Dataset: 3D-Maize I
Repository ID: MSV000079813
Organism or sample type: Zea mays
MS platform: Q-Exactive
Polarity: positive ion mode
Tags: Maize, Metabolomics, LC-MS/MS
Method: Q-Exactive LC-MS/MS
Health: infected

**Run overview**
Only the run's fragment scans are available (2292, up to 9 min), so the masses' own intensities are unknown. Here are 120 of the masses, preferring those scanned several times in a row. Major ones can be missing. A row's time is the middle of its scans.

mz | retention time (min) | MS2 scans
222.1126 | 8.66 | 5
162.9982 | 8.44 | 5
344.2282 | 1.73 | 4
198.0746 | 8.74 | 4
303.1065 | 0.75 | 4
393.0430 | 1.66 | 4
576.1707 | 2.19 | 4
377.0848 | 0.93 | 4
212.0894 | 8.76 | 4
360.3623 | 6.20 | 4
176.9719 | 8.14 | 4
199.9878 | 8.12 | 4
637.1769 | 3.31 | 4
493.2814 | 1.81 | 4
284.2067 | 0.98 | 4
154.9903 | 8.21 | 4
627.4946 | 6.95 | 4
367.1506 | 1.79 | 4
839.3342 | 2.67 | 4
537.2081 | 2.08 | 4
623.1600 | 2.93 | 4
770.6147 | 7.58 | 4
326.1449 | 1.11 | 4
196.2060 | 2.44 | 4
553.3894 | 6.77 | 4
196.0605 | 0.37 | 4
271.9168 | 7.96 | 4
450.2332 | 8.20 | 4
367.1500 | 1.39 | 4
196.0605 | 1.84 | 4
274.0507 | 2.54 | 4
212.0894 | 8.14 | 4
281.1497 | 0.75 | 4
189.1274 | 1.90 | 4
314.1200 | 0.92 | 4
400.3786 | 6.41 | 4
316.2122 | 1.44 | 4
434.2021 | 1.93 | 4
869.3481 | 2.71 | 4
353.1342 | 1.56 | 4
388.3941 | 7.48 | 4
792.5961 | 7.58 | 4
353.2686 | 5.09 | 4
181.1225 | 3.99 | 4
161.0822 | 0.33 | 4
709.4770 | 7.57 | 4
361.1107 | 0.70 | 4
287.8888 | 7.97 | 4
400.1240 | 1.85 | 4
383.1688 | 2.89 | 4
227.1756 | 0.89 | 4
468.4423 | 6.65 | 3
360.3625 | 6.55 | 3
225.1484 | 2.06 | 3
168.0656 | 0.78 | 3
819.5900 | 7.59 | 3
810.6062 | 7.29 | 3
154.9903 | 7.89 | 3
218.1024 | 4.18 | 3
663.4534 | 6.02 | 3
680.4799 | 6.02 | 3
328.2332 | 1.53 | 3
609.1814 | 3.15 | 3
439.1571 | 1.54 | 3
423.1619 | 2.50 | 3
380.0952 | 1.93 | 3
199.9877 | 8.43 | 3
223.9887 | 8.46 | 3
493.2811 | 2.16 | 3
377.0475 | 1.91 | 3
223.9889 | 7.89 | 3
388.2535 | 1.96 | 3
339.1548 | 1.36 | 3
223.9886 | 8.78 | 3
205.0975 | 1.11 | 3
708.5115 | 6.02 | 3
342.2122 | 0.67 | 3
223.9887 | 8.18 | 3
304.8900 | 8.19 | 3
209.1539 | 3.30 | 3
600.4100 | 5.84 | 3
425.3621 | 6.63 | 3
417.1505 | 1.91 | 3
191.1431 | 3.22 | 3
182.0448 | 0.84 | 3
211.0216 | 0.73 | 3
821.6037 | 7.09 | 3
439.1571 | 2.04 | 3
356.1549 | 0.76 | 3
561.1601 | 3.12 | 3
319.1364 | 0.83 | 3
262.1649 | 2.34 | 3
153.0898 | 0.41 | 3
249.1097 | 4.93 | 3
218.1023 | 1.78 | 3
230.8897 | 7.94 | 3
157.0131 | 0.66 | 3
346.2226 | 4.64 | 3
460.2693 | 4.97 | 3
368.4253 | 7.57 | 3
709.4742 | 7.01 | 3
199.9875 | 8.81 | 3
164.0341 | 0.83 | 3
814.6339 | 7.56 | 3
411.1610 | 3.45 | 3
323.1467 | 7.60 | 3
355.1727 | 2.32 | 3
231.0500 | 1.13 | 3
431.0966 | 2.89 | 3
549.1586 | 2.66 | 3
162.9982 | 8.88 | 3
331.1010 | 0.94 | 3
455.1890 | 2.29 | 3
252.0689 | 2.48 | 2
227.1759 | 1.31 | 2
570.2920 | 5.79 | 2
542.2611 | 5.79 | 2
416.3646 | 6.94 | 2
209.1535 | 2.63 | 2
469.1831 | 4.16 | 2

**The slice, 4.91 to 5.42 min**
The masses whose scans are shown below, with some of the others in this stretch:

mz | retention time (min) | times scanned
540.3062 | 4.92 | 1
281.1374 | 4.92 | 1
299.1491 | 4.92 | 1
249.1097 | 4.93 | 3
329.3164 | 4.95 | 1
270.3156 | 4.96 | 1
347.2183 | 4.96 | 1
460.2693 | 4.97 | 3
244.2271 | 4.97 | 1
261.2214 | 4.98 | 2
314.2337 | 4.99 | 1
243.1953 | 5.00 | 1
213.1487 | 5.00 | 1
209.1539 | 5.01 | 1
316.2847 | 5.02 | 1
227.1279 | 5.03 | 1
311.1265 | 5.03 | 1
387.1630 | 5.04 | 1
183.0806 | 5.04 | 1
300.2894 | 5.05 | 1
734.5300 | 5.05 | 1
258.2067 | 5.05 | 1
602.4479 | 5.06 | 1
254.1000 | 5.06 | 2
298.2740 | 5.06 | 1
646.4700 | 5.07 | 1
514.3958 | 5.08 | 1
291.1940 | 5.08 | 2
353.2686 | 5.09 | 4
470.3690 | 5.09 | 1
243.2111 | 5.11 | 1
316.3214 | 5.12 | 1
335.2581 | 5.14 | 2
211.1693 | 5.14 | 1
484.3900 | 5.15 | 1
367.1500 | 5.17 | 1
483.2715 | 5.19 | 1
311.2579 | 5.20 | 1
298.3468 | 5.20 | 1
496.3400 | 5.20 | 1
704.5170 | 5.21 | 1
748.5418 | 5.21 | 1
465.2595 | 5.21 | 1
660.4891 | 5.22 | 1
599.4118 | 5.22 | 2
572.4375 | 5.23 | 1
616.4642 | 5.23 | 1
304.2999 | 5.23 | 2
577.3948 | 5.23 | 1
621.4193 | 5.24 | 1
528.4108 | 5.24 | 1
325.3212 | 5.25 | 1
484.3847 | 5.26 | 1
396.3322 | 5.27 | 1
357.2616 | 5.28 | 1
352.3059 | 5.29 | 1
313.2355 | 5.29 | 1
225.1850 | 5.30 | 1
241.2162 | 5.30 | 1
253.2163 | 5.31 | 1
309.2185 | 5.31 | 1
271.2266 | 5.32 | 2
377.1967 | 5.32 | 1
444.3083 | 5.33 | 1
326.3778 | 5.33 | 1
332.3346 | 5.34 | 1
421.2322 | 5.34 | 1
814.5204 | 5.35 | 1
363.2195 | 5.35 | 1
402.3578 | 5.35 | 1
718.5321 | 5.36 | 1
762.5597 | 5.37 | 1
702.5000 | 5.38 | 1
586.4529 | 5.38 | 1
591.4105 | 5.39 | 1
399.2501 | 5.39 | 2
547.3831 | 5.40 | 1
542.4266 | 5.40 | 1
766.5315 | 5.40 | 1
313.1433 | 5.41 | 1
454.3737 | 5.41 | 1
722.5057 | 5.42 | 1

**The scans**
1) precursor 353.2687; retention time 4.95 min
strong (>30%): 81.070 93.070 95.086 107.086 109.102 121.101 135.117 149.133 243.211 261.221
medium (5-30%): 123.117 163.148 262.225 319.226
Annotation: Ion formula C21H37O4+; adduct and structure open. (p = 1.00).
Fragment ions: 81.070 = C6H9+; 93.070 = C7H9+; 95.086 = C7H11+; 107.086 = C8H11+; 109.102 = C8H13+; 121.101 = C9H13+; 123.117 = C9H15+; 135.117 = C10H15+; 149.133 = C11H17+; 163.148 = C12H19+; 243.211 = C18H27+; 261.221 = C18H29O+; 319.226 = C20H31O3+

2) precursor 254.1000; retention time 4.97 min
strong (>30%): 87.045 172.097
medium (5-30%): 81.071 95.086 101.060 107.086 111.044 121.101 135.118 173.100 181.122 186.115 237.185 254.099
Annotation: Tentatively 2-[acetyl(2-acetyloxyethyl)amino]ethyl acetate, CC(=O)OCCN(CCOC(C)=O)C(C)=O (C10H17NO5, [M+Na]+). (p = 0.59).
Fragment ions: 81.071 = C6H9+; 87.045 = C4H7O2+; 95.086 = C7H11+; 101.060 = C5H9O2+; 107.086 = C8H11+; 111.044 = C6H7O2+; 121.101 = C9H13+; 172.097 = C8H14NO3+; 254.099 = C10H17NNaO5+ (precursor)
Chance of each structure for C10H17NO5 [M+Na]+: 2-[acetyl(2-acetyloxyethyl)amino]ethyl acetate, CC(=O)OCCN(CCOC(C)=O)C(C)=O: 0.59; other: 0.41

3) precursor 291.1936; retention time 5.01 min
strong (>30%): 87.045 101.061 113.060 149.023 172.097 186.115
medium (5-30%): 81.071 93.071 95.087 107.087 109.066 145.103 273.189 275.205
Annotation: Fragments with one fitting formula: 113.060 C6H9O2+, 87.045 C4H7O2+. No confident formula. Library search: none.

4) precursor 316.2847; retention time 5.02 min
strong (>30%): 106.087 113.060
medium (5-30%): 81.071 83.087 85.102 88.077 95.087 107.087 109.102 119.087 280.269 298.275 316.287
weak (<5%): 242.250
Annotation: Ion formula C18H38NO3+; adduct and structure open. A better scan would help confirm this. (p = 0.96).
Fragment ions: 106.087 = C4H12NO2+; 107.087 = C8H11+; 109.102 = C8H13+; 113.060 = C6H9O2+; 298.275 = C18H36NO2+; 316.287 = C18H38NO3+ (precursor)

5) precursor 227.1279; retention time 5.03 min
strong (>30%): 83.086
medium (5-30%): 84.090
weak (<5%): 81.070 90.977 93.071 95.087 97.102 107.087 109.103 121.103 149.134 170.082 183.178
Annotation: Ion C12H19O4+, likely [M+H]+ of C12H18O4; structure open. A better scan would help confirm this. (p = 0.91).
Fragment ions: 81.070 = C6H9+; 83.086 = C6H11+

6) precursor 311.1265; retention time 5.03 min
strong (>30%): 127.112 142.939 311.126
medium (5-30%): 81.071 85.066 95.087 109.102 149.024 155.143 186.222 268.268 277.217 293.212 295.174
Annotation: Fragments with one fitting formula: 127.112 C8H15O+, 109.102 C8H13+, 81.071 C6H9+. No confident formula. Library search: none.

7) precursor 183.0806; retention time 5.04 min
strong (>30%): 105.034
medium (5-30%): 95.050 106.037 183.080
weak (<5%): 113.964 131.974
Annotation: [M+H]+ of C13H10O; probably Benzophenone, O=C(c1ccccc1)c1ccccc1 or a near isomer. (p = 0.76).
Fragment ions: 95.050 = C6H7O+; 105.034 = C7H5O+; 183.080 = C13H11O+ (precursor)
Chance of each structure for C13H10O [M+H]+: Benzophenone, O=C(c1ccccc1)c1ccccc1: 0.46; other: 0.54

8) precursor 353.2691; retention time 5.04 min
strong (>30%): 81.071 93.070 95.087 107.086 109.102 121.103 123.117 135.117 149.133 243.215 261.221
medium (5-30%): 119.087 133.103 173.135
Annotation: A weak lead: MG 18:3, C21H36O4, [M+H]+.

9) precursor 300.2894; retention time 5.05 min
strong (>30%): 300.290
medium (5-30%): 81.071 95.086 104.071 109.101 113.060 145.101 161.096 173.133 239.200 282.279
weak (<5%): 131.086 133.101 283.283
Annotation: Ion formula C18H38NO2+; adduct and structure open. A better scan would help confirm this. (p = 0.98).
Fragment ions: 81.071 = C6H9+; 95.086 = C7H11+; 104.071 = C4H10NO2+; 109.101 = C8H13+; 113.060 = C6H9O2+; 133.101 = C10H13+; 282.279 = C18H36NO+; 300.290 = C18H38NO2+ (precursor)

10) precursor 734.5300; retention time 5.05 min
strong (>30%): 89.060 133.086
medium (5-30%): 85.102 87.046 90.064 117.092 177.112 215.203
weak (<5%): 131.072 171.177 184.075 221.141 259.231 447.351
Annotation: [M+NH4]+ of C35H72O14; a weak lead is CCCCCCCCCOCCOCCOCCOCCOCCOCCOCCOCCOCCOCCOCCOCCOCCO or something close to it. (p = 0.52). Class: Organooxygen compounds.
Fragment ions: 85.102 = C6H13+; 89.060 = C4H9O2+; 117.092 = C6H13O2+; 133.086 = C6H13O3+; 177.112 = C8H17O4+
Chance of each structure for C35H72O14 [M+NH4]+: CCCCCCCCCOCCOCCOCCOCCOCCOCCOCCOCCOCCOCCOCCOCCOCCO: 0.40; other: 0.60

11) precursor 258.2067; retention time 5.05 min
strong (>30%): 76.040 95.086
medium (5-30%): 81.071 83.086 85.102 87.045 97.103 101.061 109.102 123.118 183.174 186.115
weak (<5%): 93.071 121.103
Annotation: N-Lauroylglycine, CCCCCCCCCCCC(=O)NCC(=O)O or a close isomer (C14H27NO3, [M+H]+). (p = 0.95).
Fragment ions: 76.040 = C2H6NO2+; 83.086 = C6H11+; 85.102 = C6H13+; 95.086 = C7H11+; 109.102 = C8H13+; 183.174 = C12H23O+
Chance of each structure for C14H27NO3 [M+H]+: N-Lauroylglycine, CCCCCCCCCCCC(=O)NCC(=O)O: 0.13; other: 0.87

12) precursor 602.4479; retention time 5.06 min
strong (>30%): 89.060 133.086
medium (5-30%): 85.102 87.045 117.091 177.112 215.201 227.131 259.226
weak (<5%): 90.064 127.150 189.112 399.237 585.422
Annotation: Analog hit: Polidocanol | CCCCCCCCCCCCOCCOCCOCCOCCOCCOCCOCCOCCOCCO | [M+NH4]+ | delta +1.9793 | +O -CH2. Formula C29H60O11, [M+NH4]+. The formula is firmer than the structure.
Fragment ions: 85.102 = C6H13+; 87.045 = C4H7O2+; 89.060 = C4H9O2+; 117.091 = C6H13O2+; 133.086 = C6H13O3+; 177.112 = C8H17O4+; 215.201 = C13H27O2+; 259.226 = C15H31O3+; 585.422 = C29H61O11+

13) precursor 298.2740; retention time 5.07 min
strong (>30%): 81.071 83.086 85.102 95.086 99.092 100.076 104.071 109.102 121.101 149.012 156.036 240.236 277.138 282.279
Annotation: Ion formula C18H36NO2+; adduct and structure open.

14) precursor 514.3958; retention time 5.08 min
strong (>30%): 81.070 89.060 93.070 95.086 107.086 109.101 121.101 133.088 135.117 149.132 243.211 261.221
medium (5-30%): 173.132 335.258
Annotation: Tentatively CCCCCCCCCOCCOCCOCCOCCOCCOCCOCCOCCO (C25H52O9, [M+NH4]+). A better scan would help confirm this. (p = 0.59).
Fragment ions: 81.070 = C6H9+; 89.060 = C4H9O2+; 93.070 = C7H9+; 95.086 = C7H11+; 107.086 = C8H11+; 109.101 = C8H13+; 121.101 = C9H13+; 135.117 = C10H15+; 149.132 = C11H17+; 173.132 = C13H17+; 243.211 = C18H27+; 261.221 = C18H29O+
Chance of each structure for C25H52O9 [M+NH4]+: CCCCCCCCCOCCOCCOCCOCCOCCOCCOCCOCCO: 0.59; other: 0.41

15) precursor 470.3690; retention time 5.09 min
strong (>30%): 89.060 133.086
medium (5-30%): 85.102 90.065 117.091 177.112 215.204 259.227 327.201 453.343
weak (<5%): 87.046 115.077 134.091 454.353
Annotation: Tentatively CCCCCCCCCOCCOCCOCCOCCOCCOCCOCCO (C23H48O8, [M+NH4]+). (p = 0.62). Class: Organooxygen compounds.
Fragment ions: 85.102 = C6H13+; 89.060 = C4H9O2+; 117.091 = C6H13O2+; 133.086 = C6H13O3+; 177.112 = C8H17O4+; 327.201 = C14H31O8+; 453.343 = C23H49O8+
Chance of each structure for C23H48O8 [M+NH4]+: CCCCCCCCCOCCOCCOCCOCCOCCOCCOCCO: 0.62; other: 0.38

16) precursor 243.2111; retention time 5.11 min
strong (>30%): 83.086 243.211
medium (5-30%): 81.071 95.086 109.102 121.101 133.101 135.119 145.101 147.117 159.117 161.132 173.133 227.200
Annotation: Best ion formula, uncertain: C18H27+. (p = 0.88).
Fragment ions: 81.071 = C6H9+; 83.086 = C6H11+; 95.086 = C7H11+; 109.102 = C8H13+; 121.101 = C9H13+; 133.101 = C10H13+; 145.101 = C11H13+; 147.117 = C11H15+; 159.117 = C12H15+; 161.132 = C12H17+; 173.133 = C13H17+; 243.211 = C18H27+ (precursor)

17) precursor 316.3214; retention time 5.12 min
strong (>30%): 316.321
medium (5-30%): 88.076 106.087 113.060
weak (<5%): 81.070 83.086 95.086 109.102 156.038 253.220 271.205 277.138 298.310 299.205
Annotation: Ion formula C19H42NO2+; adduct and structure open.

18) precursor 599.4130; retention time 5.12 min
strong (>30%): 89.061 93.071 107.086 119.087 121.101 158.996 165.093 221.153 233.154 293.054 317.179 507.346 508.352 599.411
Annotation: Best ion formula, uncertain: C40H55O4+. A better scan would help confirm this. Much of the strong signal is not assigned to this ion.

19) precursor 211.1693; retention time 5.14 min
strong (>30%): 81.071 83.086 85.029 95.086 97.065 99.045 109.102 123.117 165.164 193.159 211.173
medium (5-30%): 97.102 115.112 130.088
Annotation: Neutral losses: H2O to 193.159, CH2O2 to 165.164. Fragments with one fitting formula: 165.164 C12H21+, 123.117 C9H15+, 115.112 C7H15O+, 109.102 C8H13+, 99.045 C5H7O2+, 97.102 C7H13+, 97.065 C6H9O+, 95.086 C7H11+, 85.029 C4H5O2+, 83.086 C6H11+, 81.071 C6H9+. No confident formula. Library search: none.

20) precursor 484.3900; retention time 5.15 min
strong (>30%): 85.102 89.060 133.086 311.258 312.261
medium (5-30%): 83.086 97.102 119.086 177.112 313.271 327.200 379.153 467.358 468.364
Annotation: Fragments with one fitting formula: 133.086 C6H13O3+, 119.086 C9H11+, 97.102 C7H13+, 89.060 C4H9O2+, 85.102 C6H13+, 83.086 C6H11+. No confident formula. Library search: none.

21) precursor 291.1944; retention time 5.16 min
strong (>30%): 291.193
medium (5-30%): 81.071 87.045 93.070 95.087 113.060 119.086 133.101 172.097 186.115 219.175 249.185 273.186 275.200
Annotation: Neutral losses: C2H2O to 249.185. Fragments with one fitting formula: 133.101 C10H13+, 119.086 C9H11+, 113.060 C6H9O2+, 93.070 C7H9+, 87.045 C4H7O2+, 81.071 C6H9+. No confident formula. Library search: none.

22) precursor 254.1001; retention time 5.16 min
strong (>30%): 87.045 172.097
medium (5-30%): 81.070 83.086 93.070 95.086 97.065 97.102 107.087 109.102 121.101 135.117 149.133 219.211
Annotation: Ion C10H17NNaO5+, likely [M+Na]+ of C10H17NO5; structure open. A better scan would help confirm this. (p = 0.73).
Fragment ions: 81.070 = C6H9+; 83.086 = C6H11+; 87.045 = C4H7O2+; 93.070 = C7H9+; 95.086 = C7H11+; 97.065 = C6H9O+; 97.102 = C7H13+; 109.102 = C8H13+; 121.101 = C9H13+; 172.097 = C8H14NO3+
Chance of each structure for C10H17NO5 [M+Na]+: 2-[acetyl(2-acetyloxyethyl)amino]ethyl acetate, CC(=O)OCCN(CCOC(C)=O)C(C)=O: 0.28; other: 0.72

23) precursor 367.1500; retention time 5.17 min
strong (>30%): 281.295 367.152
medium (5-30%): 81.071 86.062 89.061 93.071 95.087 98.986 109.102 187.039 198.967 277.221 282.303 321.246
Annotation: Best ion formula, uncertain: C17H23N2O7+. This spectrum alone may not be enough to confirm it.

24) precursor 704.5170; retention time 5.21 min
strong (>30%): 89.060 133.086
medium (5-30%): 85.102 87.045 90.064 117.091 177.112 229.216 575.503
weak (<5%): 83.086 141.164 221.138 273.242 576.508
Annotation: [M+NH4]+ of C34H70O13; a weak lead is CCCCCCCCCCOCCOCCOCCOCCOCCOCCOCCOCCOCCOCCOCCOCCO or something close to it. (p = 0.54).
Fragment ions: 85.102 = C6H13+; 87.045 = C4H7O2+; 89.060 = C4H9O2+; 117.091 = C6H13O2+; 133.086 = C6H13O3+; 141.164 = C10H21+; 177.112 = C8H17O4+; 229.216 = C14H29O2+

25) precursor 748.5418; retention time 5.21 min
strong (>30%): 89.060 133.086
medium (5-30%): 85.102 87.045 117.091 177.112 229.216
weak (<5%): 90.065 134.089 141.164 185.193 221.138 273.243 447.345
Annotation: [M+NH4]+ of C36H74O14; a weak lead is CCCCCCCCCCOCCOCCOCCOCCOCCOCCOCCOCCOCCOCCOCCOCCOCCO or something close to it. (p = 0.58).
Fragment ions: 85.102 = C6H13+; 87.045 = C4H7O2+; 89.060 = C4H9O2+; 117.091 = C6H13O2+; 133.086 = C6H13O3+; 177.112 = C8H17O4+; 229.216 = C14H29O2+; 273.243 = C16H33O3+

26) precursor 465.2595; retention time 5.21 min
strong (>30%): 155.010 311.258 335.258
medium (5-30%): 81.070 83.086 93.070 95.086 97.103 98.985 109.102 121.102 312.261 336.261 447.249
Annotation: Best ion formula, uncertain: C22H42O8P+. (p = 0.81). Class: Glycerophospholipids.
Fragment ions: 81.070 = C6H9+; 83.086 = C6H11+; 93.070 = C7H9+; 95.086 = C7H11+; 98.985 = H4O4P+; 109.102 = C8H13+; 121.102 = C9H13+; 155.010 = C3H8O5P+; 311.258 = C19H35O3+; 335.258 = C21H35O3+; 447.249 = C22H40O7P+

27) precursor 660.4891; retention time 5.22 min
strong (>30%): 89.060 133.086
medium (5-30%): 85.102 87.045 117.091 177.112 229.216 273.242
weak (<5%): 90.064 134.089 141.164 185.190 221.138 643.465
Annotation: [M+NH4]+ of C32H66O12; a weak lead is CCCCCCCCCCOCCOCCOCCOCCOCCOCCOCCOCCOCCOCCOCCO or something close to it. (p = 0.58).
Fragment ions: 85.102 = C6H13+; 87.045 = C4H7O2+; 89.060 = C4H9O2+; 117.091 = C6H13O2+; 133.086 = C6H13O3+; 177.112 = C8H17O4+; 229.216 = C14H29O2+; 273.242 = C16H33O3+

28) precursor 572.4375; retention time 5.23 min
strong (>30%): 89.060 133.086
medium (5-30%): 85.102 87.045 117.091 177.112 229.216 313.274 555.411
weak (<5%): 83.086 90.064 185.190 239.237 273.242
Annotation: [M+NH4]+ of C28H58O10; a weak lead is CCCCCCCCCCOCCOCCOCCOCCOCCOCCOCCOCCOCCO or something close to it. (p = 0.51).
Fragment ions: 83.086 = C6H11+; 85.102 = C6H13+; 87.045 = C4H7O2+; 89.060 = C4H9O2+; 117.091 = C6H13O2+; 133.086 = C6H13O3+; 177.112 = C8H17O4+; 185.190 = C12H25O+; 229.216 = C14H29O2+; 239.237 = C16H31O+; 273.242 = C16H33O3+; 313.274 = C19H37O3+; 555.411 = C28H59O10+

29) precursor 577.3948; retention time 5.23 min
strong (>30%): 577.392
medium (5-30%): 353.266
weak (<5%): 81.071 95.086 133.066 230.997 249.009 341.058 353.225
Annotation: Appears at about the same time as scan 28, and together they fit one molecule, C28H58O10, as [M+NH4]+ there and [M+Na]+ here. So this ion is probably C28H58NaO10+.
Fragment ions: 95.086 = C7H11+; 353.266 = C19H38NaO4+; 577.392 = C28H58NaO10+ (precursor)

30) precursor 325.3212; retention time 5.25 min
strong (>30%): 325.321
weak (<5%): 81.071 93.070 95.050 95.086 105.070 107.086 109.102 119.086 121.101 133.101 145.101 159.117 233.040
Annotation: Formula candidates: C20H41N2O+, score 0.53. The first would be C20H40N2O as [M+H]+. Under C20H41N2O+: assigned ions: 159.117 C12H15+, 145.101 C11H13+, 133.101 C10H13+, 121.101 C9H13+, 119.086 C9H11+, 109.102 C8H13+, 107.086 C8H11+, 105.070 C8H9+, 95.086 C7H11+, 95.050 C6H7O+, 93.070 C7H9+, 81.071 C6H9+. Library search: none.

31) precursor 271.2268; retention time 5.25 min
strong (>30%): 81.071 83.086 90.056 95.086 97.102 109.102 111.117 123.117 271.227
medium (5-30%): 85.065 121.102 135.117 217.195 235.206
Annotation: Ion C16H31O3+, likely [M+H]+ of C16H30O3; structure open. (p = 0.88).
Fragment ions: 81.071 = C6H9+; 83.086 = C6H11+; 85.065 = C5H9O+; 95.086 = C7H11+; 97.102 = C7H13+; 109.102 = C8H13+; 111.117 = C8H15+; 121.102 = C9H13+; 123.117 = C9H15+; 135.117 = C10H15+; 217.195 = C16H25+; 235.206 = C16H27O+; 271.227 = C16H31O3+ (precursor)

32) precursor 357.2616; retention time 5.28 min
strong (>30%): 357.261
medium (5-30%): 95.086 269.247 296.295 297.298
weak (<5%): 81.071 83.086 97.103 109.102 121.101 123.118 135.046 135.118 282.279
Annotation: Fragments with one fitting formula: 121.101 C9H13+, 109.102 C8H13+, 95.086 C7H11+, 83.086 C6H11+, 81.071 C6H9+. No confident formula. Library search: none.

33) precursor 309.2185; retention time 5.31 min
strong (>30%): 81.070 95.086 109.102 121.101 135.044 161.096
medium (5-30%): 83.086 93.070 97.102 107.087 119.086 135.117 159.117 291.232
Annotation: Fragments with one fitting formula: 159.117 C12H15+, 135.117 C10H15+, 121.101 C9H13+, 119.086 C9H11+, 109.102 C8H13+, 97.102 C7H13+, 95.086 C7H11+, 93.070 C7H9+, 83.086 C6H11+, 81.070 C6H9+. Formula candidates: C15H34O4P+, score 0.32. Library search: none.

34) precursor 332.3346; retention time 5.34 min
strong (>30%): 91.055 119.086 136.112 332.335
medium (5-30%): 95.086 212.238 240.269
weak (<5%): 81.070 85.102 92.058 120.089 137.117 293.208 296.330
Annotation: Fragments with one fitting formula: 119.086 C9H11+, 95.086 C7H11+, 91.055 C7H7+, 85.102 C6H13+, 81.070 C6H9+. No confident formula. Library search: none.

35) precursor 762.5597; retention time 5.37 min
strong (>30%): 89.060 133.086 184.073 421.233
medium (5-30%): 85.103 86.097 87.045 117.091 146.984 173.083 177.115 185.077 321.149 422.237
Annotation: Fragments with one fitting formula: 117.091 C6H13O2+, 89.060 C4H9O2+, 87.045 C4H7O2+, 86.097 C5H12N+. No confident formula. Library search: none.

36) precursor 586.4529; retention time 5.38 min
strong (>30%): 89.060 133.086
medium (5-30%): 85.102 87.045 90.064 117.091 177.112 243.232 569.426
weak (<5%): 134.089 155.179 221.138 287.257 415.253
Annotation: [M+NH4]+ of C29H60O10; a weak lead is CCCCCCCCCCCOCCOCCOCCOCCOCCOCCOCCOCCOCCO or something close to it. (p = 0.60). Class: Organooxygen compounds.
Fragment ions: 85.102 = C6H13+; 87.045 = C4H7O2+; 89.060 = C4H9O2+; 117.091 = C6H13O2+; 133.086 = C6H13O3+; 177.112 = C8H17O4+; 243.232 = C15H31O2+; 287.257 = C17H35O3+; 569.426 = C29H61O10+

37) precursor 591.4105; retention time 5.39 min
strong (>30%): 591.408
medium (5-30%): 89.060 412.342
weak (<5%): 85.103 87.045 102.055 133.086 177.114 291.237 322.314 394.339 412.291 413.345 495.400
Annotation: Comes out with scan 36, and the two masses fit one molecule, C29H60O10, as [M+NH4]+ there and [M+Na]+ here. So this ion is probably C29H60NaO10+.

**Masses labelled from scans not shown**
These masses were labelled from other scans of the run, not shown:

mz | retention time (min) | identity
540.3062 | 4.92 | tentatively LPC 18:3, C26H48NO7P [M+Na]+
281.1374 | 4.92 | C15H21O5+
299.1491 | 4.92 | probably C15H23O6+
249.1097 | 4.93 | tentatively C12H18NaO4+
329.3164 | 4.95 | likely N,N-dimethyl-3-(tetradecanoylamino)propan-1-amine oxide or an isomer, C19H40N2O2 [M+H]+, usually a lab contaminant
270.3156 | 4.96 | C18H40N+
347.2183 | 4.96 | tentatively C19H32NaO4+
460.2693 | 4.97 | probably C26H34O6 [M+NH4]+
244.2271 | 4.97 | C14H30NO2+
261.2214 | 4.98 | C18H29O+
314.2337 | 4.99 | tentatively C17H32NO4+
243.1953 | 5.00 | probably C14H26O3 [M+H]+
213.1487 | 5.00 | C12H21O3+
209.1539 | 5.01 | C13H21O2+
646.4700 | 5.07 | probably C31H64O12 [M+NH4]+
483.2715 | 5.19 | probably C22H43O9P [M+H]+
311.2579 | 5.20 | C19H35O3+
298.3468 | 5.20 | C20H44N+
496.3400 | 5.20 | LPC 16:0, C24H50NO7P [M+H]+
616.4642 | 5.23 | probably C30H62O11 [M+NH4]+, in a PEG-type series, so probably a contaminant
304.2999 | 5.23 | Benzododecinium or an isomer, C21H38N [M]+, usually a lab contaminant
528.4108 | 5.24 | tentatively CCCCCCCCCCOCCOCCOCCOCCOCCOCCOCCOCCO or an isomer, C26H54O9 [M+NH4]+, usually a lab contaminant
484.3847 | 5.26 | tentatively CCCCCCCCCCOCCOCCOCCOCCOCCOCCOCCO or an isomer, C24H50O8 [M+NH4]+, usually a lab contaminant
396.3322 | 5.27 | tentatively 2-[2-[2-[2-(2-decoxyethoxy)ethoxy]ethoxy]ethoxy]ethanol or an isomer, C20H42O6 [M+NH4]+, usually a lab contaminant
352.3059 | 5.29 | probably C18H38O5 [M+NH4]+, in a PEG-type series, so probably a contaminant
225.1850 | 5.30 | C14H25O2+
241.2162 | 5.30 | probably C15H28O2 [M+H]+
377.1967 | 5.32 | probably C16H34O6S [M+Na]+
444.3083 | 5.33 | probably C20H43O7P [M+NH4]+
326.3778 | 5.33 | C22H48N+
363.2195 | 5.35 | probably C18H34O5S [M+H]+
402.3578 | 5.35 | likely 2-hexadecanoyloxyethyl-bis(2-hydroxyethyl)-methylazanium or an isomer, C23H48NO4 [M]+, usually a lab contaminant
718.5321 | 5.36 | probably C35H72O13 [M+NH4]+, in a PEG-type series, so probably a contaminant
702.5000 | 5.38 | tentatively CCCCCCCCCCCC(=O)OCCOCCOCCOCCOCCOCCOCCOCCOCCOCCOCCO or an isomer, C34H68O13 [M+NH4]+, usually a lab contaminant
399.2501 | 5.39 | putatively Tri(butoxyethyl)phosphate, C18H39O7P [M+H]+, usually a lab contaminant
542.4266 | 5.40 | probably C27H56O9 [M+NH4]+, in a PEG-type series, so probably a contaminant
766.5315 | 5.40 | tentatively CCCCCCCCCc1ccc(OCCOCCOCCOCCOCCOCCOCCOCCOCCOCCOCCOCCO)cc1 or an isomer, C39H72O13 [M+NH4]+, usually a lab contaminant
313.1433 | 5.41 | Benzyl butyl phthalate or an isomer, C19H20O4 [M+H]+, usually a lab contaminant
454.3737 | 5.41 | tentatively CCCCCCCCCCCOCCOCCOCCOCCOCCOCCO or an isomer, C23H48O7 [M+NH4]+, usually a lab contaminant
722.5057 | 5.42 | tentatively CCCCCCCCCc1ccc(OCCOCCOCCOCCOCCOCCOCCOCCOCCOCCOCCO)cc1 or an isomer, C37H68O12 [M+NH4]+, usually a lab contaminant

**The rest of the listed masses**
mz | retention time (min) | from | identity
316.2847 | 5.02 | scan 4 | probably C18H38NO3+
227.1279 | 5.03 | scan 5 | probably C12H18O4 [M+H]+
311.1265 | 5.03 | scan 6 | unknown
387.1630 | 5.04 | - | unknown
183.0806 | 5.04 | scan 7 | likely Benzophenone or an isomer, C13H10O [M+H]+, usually a lab contaminant
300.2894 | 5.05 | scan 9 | probably C18H38NO2+
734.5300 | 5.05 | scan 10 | tentatively CCCCCCCCCOCCOCCOCCOCCOCCOCCOCCOCCOCCOCCOCCOCCOCCO or an isomer, C35H72O14 [M+NH4]+, usually a lab contaminant
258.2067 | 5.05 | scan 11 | N-Lauroylglycine or an isomer, C14H27NO3 [M+H]+
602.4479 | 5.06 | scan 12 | probably C29H60O11 [M+NH4]+
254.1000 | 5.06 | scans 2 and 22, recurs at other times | tentatively 2-[acetyl(2-acetyloxyethyl)amino]ethyl acetate, C10H17NO5 [M+Na]+, usually a lab contaminant (perhaps background, or a peak's tail)
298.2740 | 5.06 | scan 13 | probably C18H36NO2+
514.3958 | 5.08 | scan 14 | tentatively CCCCCCCCCOCCOCCOCCOCCOCCOCCOCCOCCO, C25H52O9 [M+NH4]+, usually a lab contaminant
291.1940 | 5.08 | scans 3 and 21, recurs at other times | unknown (perhaps background, or a peak's tail)
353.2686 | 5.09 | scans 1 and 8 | tentatively MG 18:3, C21H36O4 [M+H]+
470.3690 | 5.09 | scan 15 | tentatively CCCCCCCCCOCCOCCOCCOCCOCCOCCOCCO, C23H48O8 [M+NH4]+, usually a lab contaminant
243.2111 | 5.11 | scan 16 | tentatively C18H27+
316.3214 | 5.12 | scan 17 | probably C19H42NO2+
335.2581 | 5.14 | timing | probably [M+H-H2O]+ of the molecule that gives 353.2686 (tentatively MG 18:3)
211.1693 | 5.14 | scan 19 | unknown
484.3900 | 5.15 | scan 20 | unknown
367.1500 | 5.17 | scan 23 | tentatively C17H23N2O7+
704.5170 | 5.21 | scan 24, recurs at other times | tentatively CCCCCCCCCCOCCOCCOCCOCCOCCOCCOCCOCCOCCOCCOCCOCCO or an isomer, C34H70O13 [M+NH4]+, usually a lab contaminant (perhaps background, or a peak's tail)
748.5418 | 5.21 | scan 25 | tentatively CCCCCCCCCCOCCOCCOCCOCCOCCOCCOCCOCCOCCOCCOCCOCCOCCO or an isomer, C36H74O14 [M+NH4]+, usually a lab contaminant
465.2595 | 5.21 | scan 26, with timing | probably [M+H-H2O]+ of the molecule that gives 483.2715 (C22H43O9P)
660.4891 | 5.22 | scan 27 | tentatively CCCCCCCCCCOCCOCCOCCOCCOCCOCCOCCOCCOCCOCCOCCO or an isomer, C32H66O12 [M+NH4]+, usually a lab contaminant
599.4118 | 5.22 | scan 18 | tentatively C40H55O4+ (the spectrum may be mixed)
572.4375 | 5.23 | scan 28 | tentatively CCCCCCCCCCOCCOCCOCCOCCOCCOCCOCCOCCOCCO or an isomer, C28H58O10 [M+NH4]+, usually a lab contaminant
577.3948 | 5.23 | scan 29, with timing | probably [M+Na]+ of the molecule that gives 572.4375 (tentatively CCCCCCCCCCOCCOCCOCCOCCOCCOCCOCCOCCOCCO or an isomer), usually a lab contaminant
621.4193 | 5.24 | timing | probably [M+Na]+ of the molecule that gives 616.4642 (C30H62O11), in a PEG-type series, so probably a contaminant
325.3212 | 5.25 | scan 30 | unknown
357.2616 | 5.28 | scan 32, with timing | probably [M+Na]+ of the molecule that gives 352.3059 (C18H38O5), in a PEG-type series, so probably a contaminant
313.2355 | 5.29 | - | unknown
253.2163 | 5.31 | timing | probably [M+H-H2O]+ of the molecule that gives 271.2266 (C16H30O3)
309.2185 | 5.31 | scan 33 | unknown
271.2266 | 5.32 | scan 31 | probably C16H30O3 [M+H]+
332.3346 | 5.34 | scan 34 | unknown
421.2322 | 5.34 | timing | probably [M+Na]+ of the molecule that gives 399.2501 (putatively Tri(butoxyethyl)phosphate), usually a lab contaminant
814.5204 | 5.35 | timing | probably [2M+NH4]+ of the molecule that gives 399.2501 (putatively Tri(butoxyethyl)phosphate), usually a lab contaminant
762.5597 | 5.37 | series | probably an ethoxylated polymer, in a series 44.026 Da apart in neutral mass
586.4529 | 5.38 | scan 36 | tentatively CCCCCCCCCCCOCCOCCOCCOCCOCCOCCOCCOCCOCCO or an isomer, C29H60O10 [M+NH4]+, usually a lab contaminant
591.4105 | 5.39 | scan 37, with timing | probably [M+Na]+ of the molecule that gives 586.4529 (tentatively CCCCCCCCCCCOCCOCCOCCOCCOCCOCCOCCOCCOCCO or an isomer), usually a lab contaminant
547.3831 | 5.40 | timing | probably [M+Na]+ of the molecule that gives 542.4266 (C27H56O9), in a PEG-type series, so probably a contaminant

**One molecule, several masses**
- At 5.09 min, 2 masses probably come from one molecule, tentatively MG 18:3 (C21H36O4): 353.2686 [M+H]+ and 335.2581 [M+H-H2O]+.
- At 5.19 min, 2 masses probably come from one molecule, C22H43O9P: 483.2715 [M+H]+ and 465.2595 [M+H-H2O]+.
- At 5.23 min, 2 masses probably come from one molecule, tentatively CCCCCCCCCCOCCOCCOCCOCCOCCOCCOCCOCCOCCO or an isomer (C28H58O10), usually a lab contaminant: 572.4375 [M+NH4]+ and 577.3948 [M+Na]+.
- At 5.23 min, 2 masses probably come from one molecule, C30H62O11, in a PEG-type series, so probably a contaminant: 616.4642 [M+NH4]+ and 621.4193 [M+Na]+.
- At 5.29 min, 2 masses probably come from one molecule, C18H38O5, in a PEG-type series, so probably a contaminant: 352.3059 [M+NH4]+ and 357.2616 [M+Na]+.
- At 5.32 min, 2 masses probably come from one molecule, C16H30O3: 271.2266 [M+H]+ and 253.2163 [M+H-H2O]+.
- At 5.38 min, 2 masses probably come from one molecule, tentatively CCCCCCCCCCCOCCOCCOCCOCCOCCOCCOCCOCCOCCO or an isomer (C29H60O10), usually a lab contaminant: 586.4529 [M+NH4]+ and 591.4105 [M+Na]+.
- At 5.39 min, 3 masses probably come from one molecule, putatively Tri(butoxyethyl)phosphate (C18H39O7P), usually a lab contaminant: 399.2501 [M+H]+, 421.2322 [M+Na]+ and 814.5204 [2M+NH4]+.
- At 5.40 min, 2 masses probably come from one molecule, C27H56O9, in a PEG-type series, so probably a contaminant: 542.4266 [M+NH4]+ and 547.3831 [M+Na]+.